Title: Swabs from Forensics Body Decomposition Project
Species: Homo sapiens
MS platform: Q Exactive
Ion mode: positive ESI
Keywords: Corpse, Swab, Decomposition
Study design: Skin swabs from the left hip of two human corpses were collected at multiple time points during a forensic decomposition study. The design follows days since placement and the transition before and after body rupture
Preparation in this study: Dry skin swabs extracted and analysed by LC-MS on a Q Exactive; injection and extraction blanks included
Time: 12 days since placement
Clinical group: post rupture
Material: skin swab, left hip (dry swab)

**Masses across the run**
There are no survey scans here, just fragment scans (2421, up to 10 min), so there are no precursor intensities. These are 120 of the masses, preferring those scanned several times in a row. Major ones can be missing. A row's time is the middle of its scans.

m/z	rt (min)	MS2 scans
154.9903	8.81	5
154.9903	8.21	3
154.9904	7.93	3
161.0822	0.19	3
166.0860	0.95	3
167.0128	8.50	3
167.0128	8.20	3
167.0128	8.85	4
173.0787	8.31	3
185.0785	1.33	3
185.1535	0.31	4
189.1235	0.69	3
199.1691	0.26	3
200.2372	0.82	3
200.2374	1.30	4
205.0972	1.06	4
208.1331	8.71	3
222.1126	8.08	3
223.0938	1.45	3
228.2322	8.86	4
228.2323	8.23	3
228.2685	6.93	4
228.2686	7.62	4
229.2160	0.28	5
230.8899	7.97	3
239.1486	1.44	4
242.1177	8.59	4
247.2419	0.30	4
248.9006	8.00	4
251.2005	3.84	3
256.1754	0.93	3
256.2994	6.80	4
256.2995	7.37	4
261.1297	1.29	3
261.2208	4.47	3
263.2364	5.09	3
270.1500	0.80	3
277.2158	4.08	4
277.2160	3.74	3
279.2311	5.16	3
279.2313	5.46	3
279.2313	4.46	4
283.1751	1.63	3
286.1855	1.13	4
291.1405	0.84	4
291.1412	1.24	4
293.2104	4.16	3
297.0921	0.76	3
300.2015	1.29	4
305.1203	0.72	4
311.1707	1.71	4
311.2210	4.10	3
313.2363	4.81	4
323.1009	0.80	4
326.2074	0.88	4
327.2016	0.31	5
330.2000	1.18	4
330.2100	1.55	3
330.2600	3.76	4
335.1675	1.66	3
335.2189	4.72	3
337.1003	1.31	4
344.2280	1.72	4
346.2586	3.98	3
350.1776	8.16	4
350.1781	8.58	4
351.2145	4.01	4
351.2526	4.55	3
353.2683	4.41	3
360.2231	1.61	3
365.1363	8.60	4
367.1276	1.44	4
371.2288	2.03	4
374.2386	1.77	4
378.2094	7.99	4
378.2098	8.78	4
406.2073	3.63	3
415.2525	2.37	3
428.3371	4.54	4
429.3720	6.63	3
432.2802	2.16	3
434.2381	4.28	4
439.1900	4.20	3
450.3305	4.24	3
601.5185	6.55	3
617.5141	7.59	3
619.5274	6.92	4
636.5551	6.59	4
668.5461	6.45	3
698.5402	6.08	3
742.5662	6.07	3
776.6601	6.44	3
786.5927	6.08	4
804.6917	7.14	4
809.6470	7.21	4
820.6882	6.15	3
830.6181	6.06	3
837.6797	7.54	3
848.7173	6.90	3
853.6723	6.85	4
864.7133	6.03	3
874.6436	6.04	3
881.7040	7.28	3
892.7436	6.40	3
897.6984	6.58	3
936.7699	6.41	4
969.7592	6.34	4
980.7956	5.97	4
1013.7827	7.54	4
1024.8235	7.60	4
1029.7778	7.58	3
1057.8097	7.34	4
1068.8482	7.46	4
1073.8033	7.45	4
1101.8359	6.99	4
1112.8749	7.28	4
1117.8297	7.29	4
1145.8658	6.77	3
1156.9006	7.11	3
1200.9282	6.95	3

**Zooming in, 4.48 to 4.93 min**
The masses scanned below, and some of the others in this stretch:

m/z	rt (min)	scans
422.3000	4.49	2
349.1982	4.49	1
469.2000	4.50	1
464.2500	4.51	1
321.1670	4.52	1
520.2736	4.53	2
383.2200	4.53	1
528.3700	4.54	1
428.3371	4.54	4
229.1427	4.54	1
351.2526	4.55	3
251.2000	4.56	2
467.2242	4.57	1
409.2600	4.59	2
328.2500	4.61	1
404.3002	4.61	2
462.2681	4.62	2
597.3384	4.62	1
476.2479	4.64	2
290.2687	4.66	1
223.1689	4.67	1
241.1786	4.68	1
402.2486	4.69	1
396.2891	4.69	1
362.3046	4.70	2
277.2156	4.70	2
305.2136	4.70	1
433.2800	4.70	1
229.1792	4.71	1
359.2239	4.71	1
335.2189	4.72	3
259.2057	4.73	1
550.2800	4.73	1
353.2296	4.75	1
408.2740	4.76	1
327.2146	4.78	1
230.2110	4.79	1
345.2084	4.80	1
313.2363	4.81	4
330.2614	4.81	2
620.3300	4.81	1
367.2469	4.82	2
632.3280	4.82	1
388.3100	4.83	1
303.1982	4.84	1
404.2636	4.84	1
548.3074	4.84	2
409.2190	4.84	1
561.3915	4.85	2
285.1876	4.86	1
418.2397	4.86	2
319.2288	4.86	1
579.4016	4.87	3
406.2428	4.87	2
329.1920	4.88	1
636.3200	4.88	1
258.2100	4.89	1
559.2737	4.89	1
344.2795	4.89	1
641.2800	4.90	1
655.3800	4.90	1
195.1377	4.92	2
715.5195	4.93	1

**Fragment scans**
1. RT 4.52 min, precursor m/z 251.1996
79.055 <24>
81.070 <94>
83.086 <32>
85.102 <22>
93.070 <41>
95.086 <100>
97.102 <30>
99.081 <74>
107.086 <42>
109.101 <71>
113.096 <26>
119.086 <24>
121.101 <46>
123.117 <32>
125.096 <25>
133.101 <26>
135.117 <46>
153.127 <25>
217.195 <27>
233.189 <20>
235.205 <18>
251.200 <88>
Ion formula C16H27O2+; adduct and structure open. (p = 1.00)

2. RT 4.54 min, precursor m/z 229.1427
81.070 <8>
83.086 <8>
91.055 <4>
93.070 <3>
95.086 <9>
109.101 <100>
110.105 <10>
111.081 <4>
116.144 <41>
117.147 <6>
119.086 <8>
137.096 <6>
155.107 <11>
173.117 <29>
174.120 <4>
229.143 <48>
C12H21O4+; most likely C12H20O4 as [M+H]+. No structure assigned. (p = 0.89)

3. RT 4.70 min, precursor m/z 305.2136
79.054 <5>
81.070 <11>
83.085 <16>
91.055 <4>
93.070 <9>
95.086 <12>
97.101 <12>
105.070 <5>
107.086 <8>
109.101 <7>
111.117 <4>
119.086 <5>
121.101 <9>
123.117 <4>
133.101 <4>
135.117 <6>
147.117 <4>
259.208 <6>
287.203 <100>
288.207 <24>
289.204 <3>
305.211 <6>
Losses from the precursor: H2O to 287.203. C16H33O3S+; most likely C16H32O3S as [M+H]+. No structure assigned. This scan alone may not settle the call. (p = 0.88)

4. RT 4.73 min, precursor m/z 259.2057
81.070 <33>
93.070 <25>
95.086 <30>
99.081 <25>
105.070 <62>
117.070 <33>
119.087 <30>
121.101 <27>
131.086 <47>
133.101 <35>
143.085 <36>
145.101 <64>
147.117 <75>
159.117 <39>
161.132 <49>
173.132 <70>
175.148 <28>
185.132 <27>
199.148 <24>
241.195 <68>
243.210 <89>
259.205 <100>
Ion formula C18H27O+; adduct and structure open. (p = 1.00)

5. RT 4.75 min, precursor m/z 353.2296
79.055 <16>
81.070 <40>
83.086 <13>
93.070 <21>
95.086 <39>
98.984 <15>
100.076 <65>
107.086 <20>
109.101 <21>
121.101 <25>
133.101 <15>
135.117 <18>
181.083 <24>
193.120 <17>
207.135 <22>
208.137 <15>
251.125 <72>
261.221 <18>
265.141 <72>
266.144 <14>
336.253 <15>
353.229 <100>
Ion formula C18H34NaO5+; adduct and structure open. Another ion of the same compound would help confirm this. (p = 0.95)

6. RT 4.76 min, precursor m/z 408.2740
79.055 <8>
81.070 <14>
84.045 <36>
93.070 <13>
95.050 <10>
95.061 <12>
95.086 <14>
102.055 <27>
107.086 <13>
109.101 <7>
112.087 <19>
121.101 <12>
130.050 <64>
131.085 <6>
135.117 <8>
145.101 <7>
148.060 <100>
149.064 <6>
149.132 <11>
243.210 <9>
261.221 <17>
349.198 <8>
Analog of FA 20:3 amide of glutamic acid; mass difference -28.0313, -C2H4. Ion C23H38NO5+, neutral C23H37NO5. Reads as C2H4 fewer (chain two carbons shorter). The scaffold is a hypothesis.

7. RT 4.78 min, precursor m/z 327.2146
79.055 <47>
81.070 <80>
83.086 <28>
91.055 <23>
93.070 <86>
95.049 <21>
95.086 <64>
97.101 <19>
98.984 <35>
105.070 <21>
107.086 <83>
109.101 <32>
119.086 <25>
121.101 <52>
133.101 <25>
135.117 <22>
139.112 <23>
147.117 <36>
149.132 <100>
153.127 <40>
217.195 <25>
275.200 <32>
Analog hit: FA 18:2;O3 | [M+H-H2O]+ | delta +15.9949 | +O. Ion formula C18H31O5+. Treat the relationship as a lead only.

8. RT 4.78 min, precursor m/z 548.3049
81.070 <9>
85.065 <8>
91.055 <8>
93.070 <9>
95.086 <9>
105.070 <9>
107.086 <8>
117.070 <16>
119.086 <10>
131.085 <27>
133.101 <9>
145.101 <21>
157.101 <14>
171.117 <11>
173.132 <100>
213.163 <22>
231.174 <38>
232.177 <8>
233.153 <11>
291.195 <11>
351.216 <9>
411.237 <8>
C26H46NO11+; most likely C26H42O11 as [M+NH4]+. No structure assigned. (p = 0.95)

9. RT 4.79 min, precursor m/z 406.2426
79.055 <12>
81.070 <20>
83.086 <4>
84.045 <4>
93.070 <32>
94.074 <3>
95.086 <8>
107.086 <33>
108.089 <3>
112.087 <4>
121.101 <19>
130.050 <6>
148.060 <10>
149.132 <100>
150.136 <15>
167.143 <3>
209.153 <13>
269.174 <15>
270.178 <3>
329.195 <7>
C19H36NO8+; most likely C19H32O8 as [M+NH4]+. No structure assigned. (p = 0.98) Class: Carboxylic acids and derivatives.

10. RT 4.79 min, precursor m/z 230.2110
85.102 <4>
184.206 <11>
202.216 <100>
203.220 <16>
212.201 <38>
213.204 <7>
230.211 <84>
C13H28NO2+; most likely C13H27NO2 as [M+H]+. No structure assigned. (p = 0.98)

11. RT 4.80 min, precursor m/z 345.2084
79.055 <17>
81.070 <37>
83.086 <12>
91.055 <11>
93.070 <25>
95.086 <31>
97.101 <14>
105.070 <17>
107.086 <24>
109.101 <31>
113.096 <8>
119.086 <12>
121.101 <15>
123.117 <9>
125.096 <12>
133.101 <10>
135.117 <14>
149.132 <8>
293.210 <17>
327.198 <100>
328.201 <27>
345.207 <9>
Losses from the precursor: H2O to 327.198. Low-mass fragments fit 109.101 C8H13+, 107.086 C8H11+, 95.086 C7H11+, 93.070 C7H9+, 81.070 C6H9+. Tentative formulas, best first: C18H33O4S+, score 0.56. If right, neutral C18H32O4S, [M+H]+.

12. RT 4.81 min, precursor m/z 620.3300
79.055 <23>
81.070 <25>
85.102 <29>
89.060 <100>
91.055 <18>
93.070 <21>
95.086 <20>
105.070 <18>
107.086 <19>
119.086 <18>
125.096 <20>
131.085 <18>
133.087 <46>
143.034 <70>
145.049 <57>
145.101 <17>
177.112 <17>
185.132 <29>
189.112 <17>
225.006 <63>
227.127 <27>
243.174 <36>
Low-mass fragments fit 93.070 C7H9+, 89.060 C4H9O2+, 85.102 C6H13+, 81.070 C6H9+, 79.055 C6H7+. Commonly read as 89.060 (polyethylene glycol unit), though other structures fit.

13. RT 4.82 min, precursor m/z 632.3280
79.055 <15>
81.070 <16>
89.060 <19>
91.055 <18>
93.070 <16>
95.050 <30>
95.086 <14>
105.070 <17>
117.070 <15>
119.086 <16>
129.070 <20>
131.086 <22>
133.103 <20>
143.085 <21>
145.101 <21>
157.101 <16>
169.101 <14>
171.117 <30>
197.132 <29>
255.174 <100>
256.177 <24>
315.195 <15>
C30H50NO13+; most likely C30H46O13 as [M+NH4]+. No structure assigned. (p = 0.96)

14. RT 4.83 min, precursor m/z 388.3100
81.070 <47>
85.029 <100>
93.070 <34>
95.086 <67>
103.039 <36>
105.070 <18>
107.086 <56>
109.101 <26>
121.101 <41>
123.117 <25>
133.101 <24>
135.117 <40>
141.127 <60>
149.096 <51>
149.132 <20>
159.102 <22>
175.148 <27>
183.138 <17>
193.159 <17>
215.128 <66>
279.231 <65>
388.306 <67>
Low-mass fragments fit 135.117 C10H15+, 107.086 C8H11+, 95.086 C7H11+, 85.029 C4H5O2+, 81.070 C6H9+.

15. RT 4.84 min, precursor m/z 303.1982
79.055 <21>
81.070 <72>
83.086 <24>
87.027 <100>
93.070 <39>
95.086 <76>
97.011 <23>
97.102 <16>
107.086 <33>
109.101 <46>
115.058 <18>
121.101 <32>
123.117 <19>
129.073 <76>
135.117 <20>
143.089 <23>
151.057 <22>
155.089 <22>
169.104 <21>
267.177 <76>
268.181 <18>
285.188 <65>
Formula only (level 4): ion C16H31O3S+; adduct uncertain.

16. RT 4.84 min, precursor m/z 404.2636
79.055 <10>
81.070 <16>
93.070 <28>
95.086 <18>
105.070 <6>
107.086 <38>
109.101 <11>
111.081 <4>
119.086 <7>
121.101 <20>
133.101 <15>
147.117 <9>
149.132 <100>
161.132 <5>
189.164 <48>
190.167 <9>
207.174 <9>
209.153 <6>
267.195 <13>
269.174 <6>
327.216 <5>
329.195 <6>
C20H38NO7+; most likely C20H34O7 as [M+NH4]+. No structure assigned. (p = 0.98)

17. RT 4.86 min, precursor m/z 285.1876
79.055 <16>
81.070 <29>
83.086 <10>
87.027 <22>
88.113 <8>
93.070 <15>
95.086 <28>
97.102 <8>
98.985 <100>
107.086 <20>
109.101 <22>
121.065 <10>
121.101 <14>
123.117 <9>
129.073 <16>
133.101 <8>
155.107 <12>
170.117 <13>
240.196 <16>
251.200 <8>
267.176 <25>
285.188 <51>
Low-mass fragments fit 109.101 C8H13+, 107.086 C8H11+, 95.086 C7H11+, 81.070 C6H9+, 79.055 C6H7+.

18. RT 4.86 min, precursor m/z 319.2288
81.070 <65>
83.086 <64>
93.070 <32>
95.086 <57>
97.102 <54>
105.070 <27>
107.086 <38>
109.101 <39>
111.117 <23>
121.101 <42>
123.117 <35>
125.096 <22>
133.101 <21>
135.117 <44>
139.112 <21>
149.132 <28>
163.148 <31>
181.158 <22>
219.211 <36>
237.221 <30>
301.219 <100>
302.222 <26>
Losses from the precursor: H2O to 301.219. Low-mass fragments fit 109.101 C8H13+, 97.102 C7H13+, 95.086 C7H11+, 83.086 C6H11+, 81.070 C6H9+. Tentative formulas, best first: C17H35O3S+, score 0.88. If right, neutral C17H34O3S, [M+H]+.

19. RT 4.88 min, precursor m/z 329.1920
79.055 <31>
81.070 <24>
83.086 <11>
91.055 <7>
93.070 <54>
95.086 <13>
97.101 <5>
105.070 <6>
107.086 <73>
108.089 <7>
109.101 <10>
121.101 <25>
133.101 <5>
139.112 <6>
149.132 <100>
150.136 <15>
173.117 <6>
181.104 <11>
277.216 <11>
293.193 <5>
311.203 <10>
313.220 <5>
Low-mass fragments fit 149.132 C11H17+, 107.086 C8H11+, 93.070 C7H9+, 81.070 C6H9+, 79.055 C6H7+.

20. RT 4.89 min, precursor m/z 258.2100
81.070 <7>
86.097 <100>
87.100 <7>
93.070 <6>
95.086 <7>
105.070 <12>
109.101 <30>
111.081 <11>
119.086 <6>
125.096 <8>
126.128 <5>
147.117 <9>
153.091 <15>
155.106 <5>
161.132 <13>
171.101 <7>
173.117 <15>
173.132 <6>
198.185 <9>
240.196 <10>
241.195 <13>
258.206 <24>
No confident match or formula.

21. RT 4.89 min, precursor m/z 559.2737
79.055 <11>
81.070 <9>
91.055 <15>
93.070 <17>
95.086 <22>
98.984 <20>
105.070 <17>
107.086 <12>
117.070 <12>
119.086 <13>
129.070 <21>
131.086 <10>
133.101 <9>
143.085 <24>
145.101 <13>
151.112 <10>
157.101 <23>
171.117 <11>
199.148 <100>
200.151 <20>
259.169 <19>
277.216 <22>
Best ion formula, uncertain: C27H43O12+. (p = 0.70)

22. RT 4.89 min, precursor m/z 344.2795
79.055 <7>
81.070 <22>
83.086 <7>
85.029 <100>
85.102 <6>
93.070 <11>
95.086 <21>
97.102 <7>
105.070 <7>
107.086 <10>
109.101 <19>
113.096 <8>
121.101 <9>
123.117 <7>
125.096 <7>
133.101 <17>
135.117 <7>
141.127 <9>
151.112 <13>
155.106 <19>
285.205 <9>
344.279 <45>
Ion formula C19H38NO4+; adduct and structure open. (p = 1.00) Class: Fatty Acyls.

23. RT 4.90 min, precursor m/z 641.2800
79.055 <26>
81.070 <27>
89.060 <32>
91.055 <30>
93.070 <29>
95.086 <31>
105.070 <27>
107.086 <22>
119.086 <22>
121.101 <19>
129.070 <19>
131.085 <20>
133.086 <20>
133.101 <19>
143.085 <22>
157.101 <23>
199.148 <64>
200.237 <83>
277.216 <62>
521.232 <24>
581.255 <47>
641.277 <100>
Low-mass fragments fit 105.070 C8H9+, 95.086 C7H11+, 93.070 C7H9+, 91.055 C7H7+, 89.060 C4H9O2+. Commonly read as 91.055 (benzyl or tropylium), 89.060 (polyethylene glycol unit), though other structures fit.

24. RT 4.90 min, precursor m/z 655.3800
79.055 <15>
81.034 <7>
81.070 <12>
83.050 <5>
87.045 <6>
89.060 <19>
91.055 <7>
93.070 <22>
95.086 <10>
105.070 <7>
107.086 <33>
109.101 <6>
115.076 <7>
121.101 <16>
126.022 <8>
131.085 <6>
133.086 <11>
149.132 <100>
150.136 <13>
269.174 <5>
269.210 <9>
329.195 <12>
Low-mass fragments fit 149.132 C11H17+, 107.086 C8H11+, 93.070 C7H9+, 89.060 C4H9O2+, 79.055 C6H7+. Commonly read as 89.060 (polyethylene glycol unit), though other structures fit.

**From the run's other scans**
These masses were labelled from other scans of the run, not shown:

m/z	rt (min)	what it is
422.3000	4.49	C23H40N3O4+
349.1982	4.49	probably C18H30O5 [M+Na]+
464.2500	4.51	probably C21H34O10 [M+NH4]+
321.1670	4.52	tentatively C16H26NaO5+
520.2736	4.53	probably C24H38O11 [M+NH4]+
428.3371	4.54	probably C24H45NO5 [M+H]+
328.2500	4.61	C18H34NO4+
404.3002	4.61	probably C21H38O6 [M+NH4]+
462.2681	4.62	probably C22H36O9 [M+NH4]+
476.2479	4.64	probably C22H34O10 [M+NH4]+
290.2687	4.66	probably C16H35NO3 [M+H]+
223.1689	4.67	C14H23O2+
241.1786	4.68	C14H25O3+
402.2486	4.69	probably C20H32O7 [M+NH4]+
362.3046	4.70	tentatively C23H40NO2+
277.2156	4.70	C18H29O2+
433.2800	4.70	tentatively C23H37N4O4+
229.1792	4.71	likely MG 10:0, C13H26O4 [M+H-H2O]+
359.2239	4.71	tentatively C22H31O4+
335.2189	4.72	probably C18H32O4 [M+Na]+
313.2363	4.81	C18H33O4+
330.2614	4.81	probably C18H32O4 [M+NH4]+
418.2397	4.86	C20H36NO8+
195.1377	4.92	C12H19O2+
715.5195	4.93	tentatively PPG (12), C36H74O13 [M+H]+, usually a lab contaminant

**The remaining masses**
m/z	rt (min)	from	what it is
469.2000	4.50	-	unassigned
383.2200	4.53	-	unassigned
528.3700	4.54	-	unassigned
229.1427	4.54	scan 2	probably C12H20O4 [M+H]+
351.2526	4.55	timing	probably [M+H-2H2O]+ of the molecule that gives 404.3002 (C21H38O6)
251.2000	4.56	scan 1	C16H27O2+
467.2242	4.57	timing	probably [M+Na]+ of the molecule that gives 462.2681 (C22H36O9)
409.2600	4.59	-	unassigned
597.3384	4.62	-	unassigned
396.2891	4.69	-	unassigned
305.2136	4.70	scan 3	probably C16H32O3S [M+H]+
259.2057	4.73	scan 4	C18H27O+
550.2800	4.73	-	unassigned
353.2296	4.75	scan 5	probably C18H34NaO5+
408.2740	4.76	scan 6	C23H38NO5+
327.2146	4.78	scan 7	C18H31O5+
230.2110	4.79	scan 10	probably C13H27NO2 [M+H]+
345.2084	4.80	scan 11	unassigned
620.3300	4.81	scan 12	unassigned
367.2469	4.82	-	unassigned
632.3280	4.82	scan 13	probably C30H46O13 [M+NH4]+
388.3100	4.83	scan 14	unassigned
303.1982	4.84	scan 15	C16H31O3S+
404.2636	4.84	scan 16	probably C20H34O7 [M+NH4]+
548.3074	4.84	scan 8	probably C26H42O11 [M+NH4]+
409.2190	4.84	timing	probably [M+Na]+ of the molecule that gives 404.2636 (C20H34O7)
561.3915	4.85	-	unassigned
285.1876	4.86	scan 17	unassigned
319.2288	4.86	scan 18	unassigned
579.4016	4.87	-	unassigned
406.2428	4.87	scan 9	probably C19H32O8 [M+NH4]+
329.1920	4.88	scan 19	unassigned
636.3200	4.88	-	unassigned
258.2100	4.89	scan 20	unassigned
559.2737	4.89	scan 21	tentatively C27H43O12+
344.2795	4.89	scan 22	C19H38NO4+
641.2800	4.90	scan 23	unassigned
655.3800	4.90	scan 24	unassigned

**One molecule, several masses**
- At 4.61 min, 2 masses probably come from one molecule, C21H38O6: 404.3002 [M+NH4]+ and 351.2526 [M+H-2H2O]+.
- At 4.62 min, 2 masses probably come from one molecule, C22H36O9: 462.2681 [M+NH4]+ and 467.2242 [M+Na]+.
- At 4.84 min, 2 masses probably come from one molecule, C20H34O7: 404.2636 [M+NH4]+ and 409.2190 [M+Na]+.